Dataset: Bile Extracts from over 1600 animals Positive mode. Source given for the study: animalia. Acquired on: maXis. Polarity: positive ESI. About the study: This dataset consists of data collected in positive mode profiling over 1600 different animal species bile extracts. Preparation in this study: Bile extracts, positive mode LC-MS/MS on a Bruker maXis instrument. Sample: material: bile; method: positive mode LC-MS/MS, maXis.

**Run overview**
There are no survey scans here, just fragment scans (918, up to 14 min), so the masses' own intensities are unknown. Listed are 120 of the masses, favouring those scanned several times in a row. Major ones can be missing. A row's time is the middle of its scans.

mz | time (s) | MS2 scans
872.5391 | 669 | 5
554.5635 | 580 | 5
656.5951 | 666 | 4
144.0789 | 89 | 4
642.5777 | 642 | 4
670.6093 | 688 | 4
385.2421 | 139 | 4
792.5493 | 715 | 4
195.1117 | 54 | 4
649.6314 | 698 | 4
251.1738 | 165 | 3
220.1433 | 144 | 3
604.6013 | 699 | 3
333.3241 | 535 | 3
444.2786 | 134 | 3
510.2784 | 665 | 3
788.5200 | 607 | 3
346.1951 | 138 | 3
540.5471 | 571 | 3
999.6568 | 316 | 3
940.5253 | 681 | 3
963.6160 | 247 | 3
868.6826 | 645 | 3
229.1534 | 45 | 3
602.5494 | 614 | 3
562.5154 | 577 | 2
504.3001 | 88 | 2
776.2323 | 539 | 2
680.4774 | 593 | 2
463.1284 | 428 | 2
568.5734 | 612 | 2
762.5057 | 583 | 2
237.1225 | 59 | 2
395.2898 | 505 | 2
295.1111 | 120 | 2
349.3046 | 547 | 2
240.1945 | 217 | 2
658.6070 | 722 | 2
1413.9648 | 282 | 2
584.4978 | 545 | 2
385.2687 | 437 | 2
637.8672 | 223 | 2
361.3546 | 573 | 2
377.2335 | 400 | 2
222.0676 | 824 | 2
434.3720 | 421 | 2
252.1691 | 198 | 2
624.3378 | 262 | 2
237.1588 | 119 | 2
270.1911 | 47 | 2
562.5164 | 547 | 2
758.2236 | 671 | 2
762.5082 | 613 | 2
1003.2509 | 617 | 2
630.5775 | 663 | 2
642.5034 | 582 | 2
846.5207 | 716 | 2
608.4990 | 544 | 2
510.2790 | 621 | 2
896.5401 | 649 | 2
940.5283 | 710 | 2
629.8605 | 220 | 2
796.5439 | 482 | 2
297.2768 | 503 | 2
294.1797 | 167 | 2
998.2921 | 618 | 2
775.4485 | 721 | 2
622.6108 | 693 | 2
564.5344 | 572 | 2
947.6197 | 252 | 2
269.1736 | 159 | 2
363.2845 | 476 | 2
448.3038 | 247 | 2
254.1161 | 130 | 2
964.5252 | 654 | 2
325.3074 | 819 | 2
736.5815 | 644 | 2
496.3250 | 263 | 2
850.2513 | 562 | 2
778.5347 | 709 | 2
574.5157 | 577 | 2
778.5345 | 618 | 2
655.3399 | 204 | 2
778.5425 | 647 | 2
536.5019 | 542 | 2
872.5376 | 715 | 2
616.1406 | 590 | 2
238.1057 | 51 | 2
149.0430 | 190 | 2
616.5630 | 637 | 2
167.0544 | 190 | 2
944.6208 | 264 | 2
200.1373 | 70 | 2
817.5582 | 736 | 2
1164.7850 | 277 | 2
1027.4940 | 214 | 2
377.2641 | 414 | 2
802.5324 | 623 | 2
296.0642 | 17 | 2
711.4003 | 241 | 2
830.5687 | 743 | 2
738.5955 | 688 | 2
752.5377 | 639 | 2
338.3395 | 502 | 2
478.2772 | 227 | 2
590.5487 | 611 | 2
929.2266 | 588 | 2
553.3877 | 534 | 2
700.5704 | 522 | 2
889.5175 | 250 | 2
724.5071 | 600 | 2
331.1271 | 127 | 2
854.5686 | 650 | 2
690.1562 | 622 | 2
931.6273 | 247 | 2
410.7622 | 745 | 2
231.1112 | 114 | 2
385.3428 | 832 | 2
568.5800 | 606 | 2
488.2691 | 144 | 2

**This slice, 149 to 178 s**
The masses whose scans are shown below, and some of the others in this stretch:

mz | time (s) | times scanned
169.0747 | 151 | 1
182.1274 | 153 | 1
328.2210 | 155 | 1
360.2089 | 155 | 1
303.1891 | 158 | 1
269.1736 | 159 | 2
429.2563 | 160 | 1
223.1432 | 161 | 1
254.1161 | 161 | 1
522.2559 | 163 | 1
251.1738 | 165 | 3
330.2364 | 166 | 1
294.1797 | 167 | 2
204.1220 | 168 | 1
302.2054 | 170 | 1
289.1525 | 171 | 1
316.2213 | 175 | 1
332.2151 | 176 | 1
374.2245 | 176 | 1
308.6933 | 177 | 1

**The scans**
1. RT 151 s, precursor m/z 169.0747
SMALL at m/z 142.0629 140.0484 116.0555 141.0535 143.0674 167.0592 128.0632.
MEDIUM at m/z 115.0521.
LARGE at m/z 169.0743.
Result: Composition C11H9N2+; not identified further. A better scan would help confirm this.

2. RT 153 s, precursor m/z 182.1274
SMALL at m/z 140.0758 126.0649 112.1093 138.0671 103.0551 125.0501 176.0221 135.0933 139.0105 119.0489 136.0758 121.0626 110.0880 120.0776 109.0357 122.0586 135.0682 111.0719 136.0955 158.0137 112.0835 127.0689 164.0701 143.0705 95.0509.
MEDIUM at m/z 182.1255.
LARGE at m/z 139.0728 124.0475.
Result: Tentative composition C9H16N3O+. This spectrum alone may not be enough to confirm it.
Annotated peaks:
- 126.0649 C5H8N3O+
- 139.0728 C6H9N3O+•
- 182.1255 C9H16N3O+ (precursor)

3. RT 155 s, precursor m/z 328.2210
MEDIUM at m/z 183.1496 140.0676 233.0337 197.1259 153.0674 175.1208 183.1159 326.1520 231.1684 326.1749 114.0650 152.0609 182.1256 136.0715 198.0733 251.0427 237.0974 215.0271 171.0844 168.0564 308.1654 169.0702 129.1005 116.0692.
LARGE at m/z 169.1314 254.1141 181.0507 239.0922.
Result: Tentative composition C16H30N3O4+.

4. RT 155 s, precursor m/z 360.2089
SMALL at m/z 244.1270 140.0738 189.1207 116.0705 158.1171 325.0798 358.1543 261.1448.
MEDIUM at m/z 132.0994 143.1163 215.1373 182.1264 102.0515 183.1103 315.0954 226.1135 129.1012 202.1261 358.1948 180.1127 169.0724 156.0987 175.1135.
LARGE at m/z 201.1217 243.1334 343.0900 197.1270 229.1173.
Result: Tentative composition C16H30N3O6+. A better scan would help confirm this.
Annotated peaks:
- 116.0705 C5H10NO2+
- 129.1012 C6H13N2O+
- 143.1163 C7H15N2O+
- 158.1171 C8H16NO2+
- 169.0724 C8H11NO3+•
- 180.1127 C11H16O2+•
- 182.1264 C9H16N3O+
- 183.1103 C9H15N2O2+
- 189.1207 C8H17N2O3+
- 197.1270 C10H17N2O2+
- 201.1217 C9H17N2O3+
- 215.1373 C10H19N2O3+
- 229.1173 C10H17N2O4+
- 243.1334 C14H17N3O+•
- 244.1270 C10H18N3O4+

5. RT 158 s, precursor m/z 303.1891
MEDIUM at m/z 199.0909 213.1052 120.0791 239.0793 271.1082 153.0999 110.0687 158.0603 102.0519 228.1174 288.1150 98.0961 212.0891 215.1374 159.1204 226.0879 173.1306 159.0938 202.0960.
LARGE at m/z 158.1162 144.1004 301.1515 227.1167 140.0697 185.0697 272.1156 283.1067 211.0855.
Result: Composition C14H27N2O5+; not identified further. A better scan would help confirm this.

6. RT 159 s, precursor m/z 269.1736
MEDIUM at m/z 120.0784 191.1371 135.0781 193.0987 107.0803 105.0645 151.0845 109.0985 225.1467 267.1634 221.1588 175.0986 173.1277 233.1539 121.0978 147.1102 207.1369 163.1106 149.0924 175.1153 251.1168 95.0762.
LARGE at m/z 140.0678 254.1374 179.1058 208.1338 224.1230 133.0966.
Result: Small ions: 163.1106 C11H15O+, 107.0803 C3H11N2O2+, 105.0645 C3H9N2O2+.

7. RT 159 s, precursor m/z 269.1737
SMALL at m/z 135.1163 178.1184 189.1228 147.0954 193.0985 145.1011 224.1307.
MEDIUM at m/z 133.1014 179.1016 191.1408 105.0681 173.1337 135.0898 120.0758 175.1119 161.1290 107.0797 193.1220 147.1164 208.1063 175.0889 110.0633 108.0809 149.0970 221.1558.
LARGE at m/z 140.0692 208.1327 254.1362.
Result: Tentative composition C15H25O4+. Much of the strong signal is not assigned to this ion.

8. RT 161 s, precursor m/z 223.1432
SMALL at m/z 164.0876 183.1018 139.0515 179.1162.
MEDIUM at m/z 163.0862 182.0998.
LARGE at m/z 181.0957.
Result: Tentative composition C12H19N2O2+. Another ion of the same compound would help confirm this.
Annotated peaks:
- 181.0957 C9H13N2O2+

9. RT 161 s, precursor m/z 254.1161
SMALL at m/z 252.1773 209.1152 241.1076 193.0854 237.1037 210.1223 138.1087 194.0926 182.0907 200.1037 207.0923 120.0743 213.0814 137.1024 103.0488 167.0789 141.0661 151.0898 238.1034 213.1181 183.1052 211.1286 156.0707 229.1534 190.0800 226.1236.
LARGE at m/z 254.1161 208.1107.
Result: Ion C16H16NO2+, likely [M+H]+ of C16H15NO2; structure open.
Annotated peaks:
- 208.1107 C15H14N+
- 241.1076 C15H15NO2+•
- 254.1161 C16H16NO2+ (precursor)

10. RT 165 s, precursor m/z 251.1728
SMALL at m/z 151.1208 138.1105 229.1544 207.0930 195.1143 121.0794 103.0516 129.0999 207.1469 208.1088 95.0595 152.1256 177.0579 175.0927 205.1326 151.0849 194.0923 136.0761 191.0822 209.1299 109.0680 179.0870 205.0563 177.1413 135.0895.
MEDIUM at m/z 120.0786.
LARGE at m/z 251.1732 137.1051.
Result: Candidate ion formulas, none certain: C14H23N2O2+ 0.12.

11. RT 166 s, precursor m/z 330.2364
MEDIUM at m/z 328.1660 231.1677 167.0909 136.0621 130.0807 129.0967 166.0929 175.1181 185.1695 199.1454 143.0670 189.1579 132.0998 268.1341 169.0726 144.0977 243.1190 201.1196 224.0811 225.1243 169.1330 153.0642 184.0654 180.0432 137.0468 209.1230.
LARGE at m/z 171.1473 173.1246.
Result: Tentative composition C16H32N3O4+. A better scan would help confirm this.

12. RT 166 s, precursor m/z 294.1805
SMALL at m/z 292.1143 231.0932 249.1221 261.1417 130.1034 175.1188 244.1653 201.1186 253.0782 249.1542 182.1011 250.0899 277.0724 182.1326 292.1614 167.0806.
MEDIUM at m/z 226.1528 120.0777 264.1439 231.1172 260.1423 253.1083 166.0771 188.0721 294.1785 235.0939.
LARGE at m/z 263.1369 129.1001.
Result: Candidate ion formulas, none certain: C15H24N3O3+ 0.12. Losses from the precursor: CH5N to 263.1369.

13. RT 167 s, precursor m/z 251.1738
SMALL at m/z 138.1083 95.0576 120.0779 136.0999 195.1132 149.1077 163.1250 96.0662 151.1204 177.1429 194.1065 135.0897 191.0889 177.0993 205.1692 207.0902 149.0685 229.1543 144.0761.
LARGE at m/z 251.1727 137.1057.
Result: Candidate ion formulas, none certain: C14H23N2O2+ 0.43. Small ions: 137.1057 C8H13N2+.

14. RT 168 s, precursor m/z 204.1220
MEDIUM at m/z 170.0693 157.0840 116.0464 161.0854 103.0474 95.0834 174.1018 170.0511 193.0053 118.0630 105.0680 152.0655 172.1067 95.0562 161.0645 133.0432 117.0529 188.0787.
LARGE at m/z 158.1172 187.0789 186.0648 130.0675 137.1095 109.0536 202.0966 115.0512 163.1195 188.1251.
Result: Composition C9H18NO4+; not identified further. Much of the strong signal is not assigned to this ion.

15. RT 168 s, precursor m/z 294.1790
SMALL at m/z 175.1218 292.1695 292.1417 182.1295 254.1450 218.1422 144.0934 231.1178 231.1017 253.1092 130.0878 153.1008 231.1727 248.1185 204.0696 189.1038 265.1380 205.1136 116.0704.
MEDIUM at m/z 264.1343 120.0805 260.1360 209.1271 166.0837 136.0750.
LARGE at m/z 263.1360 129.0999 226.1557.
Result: Losses from the precursor: CH5N to 263.1360. Small ions: 136.0750 C8H10NO+.

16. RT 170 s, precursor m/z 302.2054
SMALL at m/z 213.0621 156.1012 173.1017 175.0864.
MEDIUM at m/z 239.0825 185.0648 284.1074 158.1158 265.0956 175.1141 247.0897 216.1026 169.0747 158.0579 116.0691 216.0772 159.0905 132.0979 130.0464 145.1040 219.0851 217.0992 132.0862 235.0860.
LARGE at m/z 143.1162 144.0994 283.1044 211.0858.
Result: Tentative composition C14H28N3O4+. A better scan would help confirm this. Much of the strong signal is not assigned to this ion.

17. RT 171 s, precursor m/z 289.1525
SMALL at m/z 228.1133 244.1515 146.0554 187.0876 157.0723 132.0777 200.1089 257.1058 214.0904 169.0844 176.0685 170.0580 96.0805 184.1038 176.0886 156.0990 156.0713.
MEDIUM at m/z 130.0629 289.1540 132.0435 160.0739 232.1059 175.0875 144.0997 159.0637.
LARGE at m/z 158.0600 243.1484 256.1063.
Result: Ion C16H21N2O3+, likely [M+H]+ of C16H20N2O3; structure open.

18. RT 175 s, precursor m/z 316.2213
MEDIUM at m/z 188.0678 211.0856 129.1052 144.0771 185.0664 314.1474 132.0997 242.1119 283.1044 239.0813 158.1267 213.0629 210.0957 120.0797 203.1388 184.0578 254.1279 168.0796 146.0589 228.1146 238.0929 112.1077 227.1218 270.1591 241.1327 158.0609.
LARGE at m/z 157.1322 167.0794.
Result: Candidate ion formulas, none certain: C15H30N3O4+ 0.11. Small ions: 158.1267 C7H16N3O+.

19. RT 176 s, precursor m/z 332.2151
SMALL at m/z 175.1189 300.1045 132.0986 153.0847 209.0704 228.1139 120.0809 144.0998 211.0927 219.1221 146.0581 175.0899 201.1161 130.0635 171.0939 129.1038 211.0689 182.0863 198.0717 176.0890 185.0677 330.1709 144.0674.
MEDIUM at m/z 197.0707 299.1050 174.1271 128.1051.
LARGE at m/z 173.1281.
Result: Tentative composition C15H30N3O5+. A better scan would help confirm this.

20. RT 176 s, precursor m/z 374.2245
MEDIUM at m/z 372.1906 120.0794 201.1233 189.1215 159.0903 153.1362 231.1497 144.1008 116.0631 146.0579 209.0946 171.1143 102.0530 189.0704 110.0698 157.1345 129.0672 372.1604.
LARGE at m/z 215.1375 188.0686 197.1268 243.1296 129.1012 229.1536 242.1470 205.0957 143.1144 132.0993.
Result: Small ions: 159.0903 C10H11N2+, 120.0794 C8H10N+, 110.0698 C5H8N3+, 102.0530 C4H8NO2+. Commonly read as 159.0903 (tryptophan immonium), 120.0794 (phenylalanine immonium), 110.0698 (histidine immonium), though other structures fit.

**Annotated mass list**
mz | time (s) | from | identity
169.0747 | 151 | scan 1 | probably C11H9N2+
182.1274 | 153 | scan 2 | tentatively C9H16N3O+
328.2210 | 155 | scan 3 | tentatively C16H30N3O4+
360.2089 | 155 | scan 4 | tentatively C16H30N3O6+
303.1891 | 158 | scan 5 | probably C14H27N2O5+
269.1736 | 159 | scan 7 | tentatively C15H25O4+ (the spectrum may be mixed)
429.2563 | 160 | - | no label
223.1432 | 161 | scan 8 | tentatively C12H19N2O2+
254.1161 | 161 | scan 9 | probably C16H15NO2 [M+H]+
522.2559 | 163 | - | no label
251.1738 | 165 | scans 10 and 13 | no label
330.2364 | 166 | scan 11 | tentatively C16H32N3O4+
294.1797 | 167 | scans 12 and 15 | no label
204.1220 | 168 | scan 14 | probably C9H18NO4+ (the spectrum may be mixed)
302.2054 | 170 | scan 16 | tentatively C14H28N3O4+ (the spectrum may be mixed)
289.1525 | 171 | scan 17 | probably C16H20N2O3 [M+H]+
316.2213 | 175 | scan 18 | no label
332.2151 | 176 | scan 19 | tentatively C15H30N3O5+
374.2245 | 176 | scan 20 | no label
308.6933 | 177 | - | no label